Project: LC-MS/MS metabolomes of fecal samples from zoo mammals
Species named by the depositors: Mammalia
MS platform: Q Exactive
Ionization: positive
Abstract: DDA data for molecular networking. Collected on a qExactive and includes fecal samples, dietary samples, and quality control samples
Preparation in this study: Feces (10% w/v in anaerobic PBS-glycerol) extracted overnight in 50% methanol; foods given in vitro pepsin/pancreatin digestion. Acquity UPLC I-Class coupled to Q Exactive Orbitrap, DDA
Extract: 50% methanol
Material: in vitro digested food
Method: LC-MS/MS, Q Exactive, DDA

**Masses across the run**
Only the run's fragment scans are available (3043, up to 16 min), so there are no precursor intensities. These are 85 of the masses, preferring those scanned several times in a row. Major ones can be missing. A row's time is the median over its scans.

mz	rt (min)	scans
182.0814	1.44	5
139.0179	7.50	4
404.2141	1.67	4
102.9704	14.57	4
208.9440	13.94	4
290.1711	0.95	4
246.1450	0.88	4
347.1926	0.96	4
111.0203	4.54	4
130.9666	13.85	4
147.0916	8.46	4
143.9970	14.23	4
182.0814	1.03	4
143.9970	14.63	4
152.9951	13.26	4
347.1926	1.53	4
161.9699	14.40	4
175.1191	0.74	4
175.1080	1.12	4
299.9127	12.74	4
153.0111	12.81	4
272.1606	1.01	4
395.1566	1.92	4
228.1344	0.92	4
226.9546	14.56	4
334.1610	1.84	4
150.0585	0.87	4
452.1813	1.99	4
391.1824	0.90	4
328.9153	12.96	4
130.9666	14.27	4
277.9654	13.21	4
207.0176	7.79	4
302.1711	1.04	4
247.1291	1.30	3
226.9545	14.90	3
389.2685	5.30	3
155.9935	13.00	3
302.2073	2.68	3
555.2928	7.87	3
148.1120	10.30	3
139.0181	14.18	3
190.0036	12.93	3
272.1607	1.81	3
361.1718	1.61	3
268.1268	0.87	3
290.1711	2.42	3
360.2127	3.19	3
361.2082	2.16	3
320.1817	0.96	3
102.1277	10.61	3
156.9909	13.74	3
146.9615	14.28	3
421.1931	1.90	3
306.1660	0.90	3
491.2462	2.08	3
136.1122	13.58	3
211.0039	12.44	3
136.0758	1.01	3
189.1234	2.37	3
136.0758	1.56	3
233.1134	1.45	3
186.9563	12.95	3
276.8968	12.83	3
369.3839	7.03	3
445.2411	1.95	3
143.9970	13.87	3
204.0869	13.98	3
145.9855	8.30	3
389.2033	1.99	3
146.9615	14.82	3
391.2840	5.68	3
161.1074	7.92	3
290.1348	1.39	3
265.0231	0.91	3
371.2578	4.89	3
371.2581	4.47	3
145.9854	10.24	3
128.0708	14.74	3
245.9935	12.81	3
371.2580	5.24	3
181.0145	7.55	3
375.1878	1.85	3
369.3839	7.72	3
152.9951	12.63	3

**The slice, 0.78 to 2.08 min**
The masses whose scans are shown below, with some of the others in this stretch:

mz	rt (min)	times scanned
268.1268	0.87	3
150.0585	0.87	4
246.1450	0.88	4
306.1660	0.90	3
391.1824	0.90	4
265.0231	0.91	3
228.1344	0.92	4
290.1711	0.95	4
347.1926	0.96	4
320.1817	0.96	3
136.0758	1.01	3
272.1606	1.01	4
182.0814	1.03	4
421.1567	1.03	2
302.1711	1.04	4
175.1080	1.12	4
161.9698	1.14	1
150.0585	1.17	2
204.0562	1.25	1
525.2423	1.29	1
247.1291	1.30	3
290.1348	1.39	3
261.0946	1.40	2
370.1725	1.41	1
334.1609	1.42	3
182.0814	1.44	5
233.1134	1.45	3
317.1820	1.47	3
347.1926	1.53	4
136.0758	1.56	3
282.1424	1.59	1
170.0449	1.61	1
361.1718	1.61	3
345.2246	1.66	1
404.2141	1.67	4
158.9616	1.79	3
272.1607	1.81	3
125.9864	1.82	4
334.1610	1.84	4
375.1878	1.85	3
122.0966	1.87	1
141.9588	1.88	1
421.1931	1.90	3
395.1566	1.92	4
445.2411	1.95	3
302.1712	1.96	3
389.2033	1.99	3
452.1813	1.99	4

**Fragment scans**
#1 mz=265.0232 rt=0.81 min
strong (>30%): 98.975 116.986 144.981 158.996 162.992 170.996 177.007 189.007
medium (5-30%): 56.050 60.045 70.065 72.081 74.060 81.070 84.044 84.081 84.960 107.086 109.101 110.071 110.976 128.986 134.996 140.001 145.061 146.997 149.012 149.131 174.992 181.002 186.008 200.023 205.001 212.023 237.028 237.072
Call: Likely calcium adduct ion: CaC7H13O8+. (p = 0.97)

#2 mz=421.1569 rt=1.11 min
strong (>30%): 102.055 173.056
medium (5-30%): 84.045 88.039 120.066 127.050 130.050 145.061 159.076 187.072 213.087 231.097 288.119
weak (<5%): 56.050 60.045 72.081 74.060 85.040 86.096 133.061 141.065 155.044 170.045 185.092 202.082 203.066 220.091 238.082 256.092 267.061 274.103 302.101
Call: C15H25N4O10+; most likely C15H24N4O10 as [M+H]+. No structure assigned. (p = 1.00).
Peak assignments: 84.045 C4H6NO+; 88.039 C3H6NO2+; 102.055 C4H8NO2+; 120.066 C4H10NO3+; 127.050 C5H7N2O2+; 130.050 C5H8NO3+; 145.061 C5H9N2O3+; 159.076 C6H11N2O3+; 173.056 C6H9N2O4+; 187.072 C7H11N2O4+; 213.087 C9H13N2O4+; 231.097 C9H15N2O5+ (loss of C6H10N2O5); 288.119 C11H18N3O6+ (loss of C4H7NO4)
Ranked candidates for C15H24N4O10 [M+H]+: CC(O)C(NC(=O)C(CCC(=O)O)NC(=O)CNC(=O)C(N)CC(=O)O)C(=O)O (in silico) 17%; none of these 83%

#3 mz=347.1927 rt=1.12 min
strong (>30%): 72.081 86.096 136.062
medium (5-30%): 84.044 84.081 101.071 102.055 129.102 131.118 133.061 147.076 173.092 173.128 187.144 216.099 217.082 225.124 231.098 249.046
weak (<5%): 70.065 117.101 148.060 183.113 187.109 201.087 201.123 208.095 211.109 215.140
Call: C14H27N4O6+; most likely C14H26N4O6 as [M+H]+. No structure assigned. (p = 0.99). Likely class: Polypeptides.
Peak assignments: 72.081 C4H10N+; 84.044 C4H6NO+; 84.081 C5H10N+; 86.096 C5H12N+; 101.071 C4H9N2O+; 102.055 C4H8NO2+; 129.102 C6H13N2O+; 131.118 C6H15N2O+; 133.061 C4H9N2O3+; 147.076 C5H11N2O3+; 173.092 C7H13N2O3+ (loss of C7H14N2O3); 173.128 C8H17N2O2+ (loss of C6H10N2O4); 183.113 C9H15N2O2+ (loss of C5H12N2O4); 187.144 C9H19N2O2+ (loss of C5H8N2O4); 201.123 C9H17N2O3+ (loss of C5H10N2O3); 216.099 C8H14N3O4+ (loss of C6H13NO2); 217.082 C8H13N2O5+ (loss of C6H14N2O); 225.124 C11H17N2O3+ (loss of C3H10N2O3); 231.098 C9H15N2O5+ (loss of C5H12N2O)

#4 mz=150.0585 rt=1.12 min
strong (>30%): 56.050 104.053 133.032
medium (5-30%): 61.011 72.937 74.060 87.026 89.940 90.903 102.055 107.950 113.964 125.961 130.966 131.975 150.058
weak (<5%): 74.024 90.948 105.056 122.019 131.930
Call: Putatively Methionine (C5H11NO2S, [M+H]+): CSCCC(N)C(=O)O.
Peak assignments: 56.050 C3H6N+ (loss of C2H6O2S); 61.011 C2H5S+ (loss of C3H7NO2); 74.024 C2H4NO2+ (loss of C3H8S); 74.060 C3H8NO+ (loss of C2H4OS); 87.026 C4H7S+ (loss of CH5NO2); 102.055 C4H8NO2+ (loss of CH4S); 104.053 C4H10NS+ (loss of CH2O2); 133.032 C5H9O2S+ (loss of NH3); 150.058 precursor

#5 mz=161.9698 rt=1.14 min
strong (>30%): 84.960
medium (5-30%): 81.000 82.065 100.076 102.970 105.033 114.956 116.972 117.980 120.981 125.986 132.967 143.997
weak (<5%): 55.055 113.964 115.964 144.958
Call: Reads as inorganic or metal-containing ion. (p = 0.80)

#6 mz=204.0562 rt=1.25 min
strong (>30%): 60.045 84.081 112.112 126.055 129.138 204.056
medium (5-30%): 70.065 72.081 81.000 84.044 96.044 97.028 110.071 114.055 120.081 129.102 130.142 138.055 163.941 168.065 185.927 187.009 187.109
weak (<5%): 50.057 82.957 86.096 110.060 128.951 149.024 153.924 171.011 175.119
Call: Low-mass fragments fit 126.055 C6H8NO2+, 110.071 C5H8N3+.

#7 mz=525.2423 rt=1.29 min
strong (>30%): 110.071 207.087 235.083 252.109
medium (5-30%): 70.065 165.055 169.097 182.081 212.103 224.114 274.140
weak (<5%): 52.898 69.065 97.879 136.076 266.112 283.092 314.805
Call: Low-mass fragments fit 169.097 C8H13N2O2+, 110.071 C5H8N3+, 70.065 C4H8N+. Possible markers: 110.071 (histidine immonium).

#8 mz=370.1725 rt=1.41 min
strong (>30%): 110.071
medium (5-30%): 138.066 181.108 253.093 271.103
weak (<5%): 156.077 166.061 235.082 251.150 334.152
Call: [M+H]+ of C15H23N5O6; a weak lead is CC(C)C(NC(=O)C(CC(=O)O)NC(=O)C(N)Cc1cnc[nH]1)C(=O)O or something close to it. (p = 0.63). Likely class: Carboxylic acids and derivatives.
Peak assignments: 110.071 C5H8N3+; 138.066 C6H8N3O+; 181.108 C8H13N4O+ (loss of C7H11NO5); 253.093 C10H13N4O4+ (loss of C5H11NO2); 271.103 C10H15N4O5+ (loss of C5H9NO)

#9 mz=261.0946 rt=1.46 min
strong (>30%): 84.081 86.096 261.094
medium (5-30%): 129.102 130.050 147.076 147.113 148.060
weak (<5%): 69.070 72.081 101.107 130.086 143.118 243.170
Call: Low-mass fragments fit 130.050 C5H8NO3+, 129.102 C6H13N2O+, 86.096 C5H12N+, 84.081 C5H10N+. Possible markers: 86.096 (leucine or isoleucine immonium), 84.081 (lysine or pipecolate immonium).

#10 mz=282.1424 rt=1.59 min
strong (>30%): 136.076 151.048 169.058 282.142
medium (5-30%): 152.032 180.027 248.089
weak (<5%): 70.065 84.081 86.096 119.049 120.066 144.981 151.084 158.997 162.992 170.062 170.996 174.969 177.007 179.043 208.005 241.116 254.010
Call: C11H21N3NaO4+; most likely C11H21N3O4 as [M+Na]+. No structure assigned. A better scan would help confirm this. (p = 0.88).
Peak assignments: 136.076 C8H10NO+; 151.048 C5H8N2NaO2+ (loss of C6H13NO2); 152.032 C5H7NNaO3+ (loss of C6H14N2O); 169.058 C5H10N2NaO3+ (loss of C6H11NO); 180.027 C6H7NNaO4+ (loss of C5H14N2); 282.142 precursor

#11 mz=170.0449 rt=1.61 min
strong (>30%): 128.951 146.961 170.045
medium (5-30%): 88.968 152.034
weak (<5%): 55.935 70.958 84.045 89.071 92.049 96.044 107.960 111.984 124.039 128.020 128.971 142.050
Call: The ion is C7H8NO4+.

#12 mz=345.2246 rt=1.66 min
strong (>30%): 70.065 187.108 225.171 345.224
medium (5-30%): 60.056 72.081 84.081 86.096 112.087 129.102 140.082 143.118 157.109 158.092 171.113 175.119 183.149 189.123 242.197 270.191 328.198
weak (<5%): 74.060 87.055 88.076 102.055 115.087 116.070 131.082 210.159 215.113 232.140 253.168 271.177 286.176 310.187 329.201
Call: [M+H]+ of C14H28N6O4; a weak lead is Arg-Leu-Gly, CC(C)CC(NC(=O)C(N)CCCN=C(N)N)C(=O)NCC(=O)O or something close to it. (p = 0.51). Likely class: Polypeptides.
Peak assignments: 70.065 C4H8N+; 72.081 C4H10N+; 74.060 C3H8NO+; 84.081 C5H10N+; 86.096 C5H12N+; 88.076 C4H10NO+; 112.087 C5H10N3+; 115.087 C5H11N2O+; 116.070 C5H10NO2+; 129.102 C6H13N2O+; 131.082 C5H11N2O2+; 140.082 C6H10N3O+; 143.118 C7H15N2O+; 157.109 C6H13N4O+ (loss of C8H16N2O3); 158.092 C6H12N3O2+ (loss of C8H17N3O2); 171.113 C8H15N2O2+ (loss of C6H14N4O2); 175.119 C6H15N4O2+ (loss of C8H14N2O2); 183.149 C10H19N2O+ (loss of C4H10N4O3); 187.108 C8H15N2O3+ (loss of C6H14N4O); 189.123 C8H17N2O3+ (loss of C6H12N4O); 210.159 C11H20N3O+ (loss of C3H9N3O3); 225.171 C11H21N4O+ (loss of C3H8N2O3); 242.197 C11H24N5O+ (loss of C3H5NO3); 310.187 C14H24N5O3+ (loss of H2O + NH3); 328.198 C14H26N5O4+ (loss of NH3); 345.224 precursor
Ranked candidates for C14H28N6O4 [M+H]+: Arg-Leu-Gly, CC(C)CC(NC(=O)C(N)CCCN=C(N)N)C(=O)NCC(=O)O 18%; Arg-Ile-Gly, CCC(C)C(NC(=O)C(N)CCCN=C(N)N)C(=O)NCC(=O)O 8%; none of these 74%

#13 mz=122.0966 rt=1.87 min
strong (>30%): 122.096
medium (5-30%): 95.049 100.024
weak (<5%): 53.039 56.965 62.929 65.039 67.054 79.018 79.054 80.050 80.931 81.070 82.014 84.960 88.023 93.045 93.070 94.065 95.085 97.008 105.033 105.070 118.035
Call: Tentative composition C8H12N+. Possibly formed in the source.

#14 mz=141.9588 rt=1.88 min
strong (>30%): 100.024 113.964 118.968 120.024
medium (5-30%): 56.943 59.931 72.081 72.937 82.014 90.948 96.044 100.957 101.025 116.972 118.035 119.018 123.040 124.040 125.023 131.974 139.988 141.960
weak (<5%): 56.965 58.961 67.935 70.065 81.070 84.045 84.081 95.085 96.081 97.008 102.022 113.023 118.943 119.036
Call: Reads as inorganic or metal-containing ion. (p = 0.80)

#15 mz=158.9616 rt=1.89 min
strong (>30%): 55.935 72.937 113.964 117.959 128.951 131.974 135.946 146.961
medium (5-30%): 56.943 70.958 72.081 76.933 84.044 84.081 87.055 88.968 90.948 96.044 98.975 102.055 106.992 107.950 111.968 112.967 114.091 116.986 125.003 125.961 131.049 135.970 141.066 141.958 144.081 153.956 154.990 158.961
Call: Reads as salt cluster ion. (p = 0.80)

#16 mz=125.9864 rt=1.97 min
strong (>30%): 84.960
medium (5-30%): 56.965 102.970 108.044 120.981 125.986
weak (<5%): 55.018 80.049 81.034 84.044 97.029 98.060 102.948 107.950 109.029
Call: Likely calcium adduct ion: CaC3H4NO2+. (p = 0.65)

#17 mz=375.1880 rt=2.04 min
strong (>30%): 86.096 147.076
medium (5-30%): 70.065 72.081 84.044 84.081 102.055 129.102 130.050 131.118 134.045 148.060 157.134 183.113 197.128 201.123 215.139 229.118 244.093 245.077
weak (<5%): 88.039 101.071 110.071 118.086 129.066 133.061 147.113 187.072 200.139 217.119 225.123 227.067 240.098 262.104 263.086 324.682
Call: [M+H]+ of C15H26N4O7; a weak lead is Leu-Asp-Gln, CC(C)CC(N)C(=O)NC(CC(=O)O)C(=O)NC(CCC(N)=O)C(=O)O or something close to it. (p = 0.52). Likely class: Polypeptides.
Peak assignments: 70.065 C4H8N+; 72.081 C4H10N+; 84.044 C4H6NO+; 84.081 C5H10N+; 86.096 C5H12N+; 101.071 C4H9N2O+; 102.055 C4H8NO2+; 110.071 C5H8N3+; 129.066 C5H9N2O2+; 129.102 C6H13N2O+; 130.050 C5H8NO3+; 131.118 C6H15N2O+; 134.045 C4H8NO4+; 147.076 C5H11N2O3+; 148.060 C5H10NO4+; 157.134 C8H17N2O+; 183.113 C9H15N2O2+ (loss of C6H12N2O5); 197.128 C10H17N2O2+ (loss of C5H10N2O5); 200.139 C9H18N3O2+ (loss of C6H9NO5); 201.123 C9H17N2O3+ (loss of C6H10N2O4); 215.139 C10H19N2O3+ (loss of C5H8N2O4); 229.118 C10H17N2O4+ (loss of C5H10N2O3); 244.093 C9H14N3O5+ (loss of C6H13NO2); 245.077 C9H13N2O6+ (loss of C6H14N2O)
Ranked candidates for C15H26N4O7 [M+H]+: Leu-Asp-Gln, CC(C)CC(N)C(=O)NC(CC(=O)O)C(=O)NC(CCC(N)=O)C(=O)O 16%; none of these 84%

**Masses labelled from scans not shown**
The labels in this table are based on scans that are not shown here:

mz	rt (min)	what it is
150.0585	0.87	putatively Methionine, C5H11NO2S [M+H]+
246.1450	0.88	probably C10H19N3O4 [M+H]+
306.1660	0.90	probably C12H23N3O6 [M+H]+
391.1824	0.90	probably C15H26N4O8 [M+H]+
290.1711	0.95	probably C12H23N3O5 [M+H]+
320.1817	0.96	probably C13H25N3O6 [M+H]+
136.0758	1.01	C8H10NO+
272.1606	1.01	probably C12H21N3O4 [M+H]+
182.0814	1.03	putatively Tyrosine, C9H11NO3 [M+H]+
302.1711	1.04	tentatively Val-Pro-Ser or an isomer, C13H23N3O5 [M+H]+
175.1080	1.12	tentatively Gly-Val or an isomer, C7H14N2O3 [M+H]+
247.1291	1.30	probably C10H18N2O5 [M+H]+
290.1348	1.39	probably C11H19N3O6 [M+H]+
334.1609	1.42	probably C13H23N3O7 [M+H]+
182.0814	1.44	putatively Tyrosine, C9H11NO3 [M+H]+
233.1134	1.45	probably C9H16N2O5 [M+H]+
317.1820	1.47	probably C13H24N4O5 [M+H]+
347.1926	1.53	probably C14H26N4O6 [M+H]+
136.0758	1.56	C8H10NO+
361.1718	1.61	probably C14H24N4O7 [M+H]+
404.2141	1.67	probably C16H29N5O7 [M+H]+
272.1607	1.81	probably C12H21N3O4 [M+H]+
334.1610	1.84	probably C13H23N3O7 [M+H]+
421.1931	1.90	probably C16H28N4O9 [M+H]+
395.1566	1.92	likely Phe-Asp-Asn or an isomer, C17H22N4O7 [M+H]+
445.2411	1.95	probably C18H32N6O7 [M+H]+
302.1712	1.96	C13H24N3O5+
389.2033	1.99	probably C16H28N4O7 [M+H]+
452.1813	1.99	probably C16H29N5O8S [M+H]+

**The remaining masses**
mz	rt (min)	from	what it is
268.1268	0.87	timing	probably [M+Na]+ of the molecule that gives 246.1450 (C10H19N3O4)
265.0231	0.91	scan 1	probably a calcium adduct ion
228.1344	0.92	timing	probably [M+H-H2O]+ of the molecule that gives 246.1450 (C10H19N3O4)
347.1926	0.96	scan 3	probably C14H26N4O6 [M+H]+
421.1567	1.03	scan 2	probably C15H24N4O10 [M+H]+
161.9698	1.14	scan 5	probably an inorganic or metal-containing ion
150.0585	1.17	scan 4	putatively Methionine, C5H11NO2S [M+H]+
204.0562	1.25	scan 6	unknown
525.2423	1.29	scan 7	unknown
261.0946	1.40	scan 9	unknown
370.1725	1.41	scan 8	tentatively CC(C)C(NC(=O)C(CC(=O)O)NC(=O)C(N)Cc1cnc[nH]1)C(=O)O or an isomer, C15H23N5O6 [M+H]+
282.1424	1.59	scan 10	probably C11H21N3O4 [M+Na]+
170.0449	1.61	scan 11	probably C7H8NO4+
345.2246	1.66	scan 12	tentatively Arg-Leu-Gly or an isomer, C14H28N6O4 [M+H]+
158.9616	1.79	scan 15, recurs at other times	probably a salt cluster ion (perhaps background, or a peak's tail)
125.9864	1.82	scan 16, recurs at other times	probably a calcium adduct ion (perhaps background, or a peak's tail)
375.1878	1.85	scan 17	tentatively Leu-Asp-Gln or an isomer, C15H26N4O7 [M+H]+
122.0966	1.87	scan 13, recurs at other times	tentatively C8H12N+ (perhaps background, or a peak's tail)
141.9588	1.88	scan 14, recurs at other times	probably an inorganic or metal-containing ion (perhaps background, or a peak's tail)

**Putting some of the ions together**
- At 0.88 min, 3 masses probably come from one molecule, C10H19N3O4: 246.1450 [M+H]+, 268.1268 [M+Na]+ and 228.1344 [M+H-H2O]+.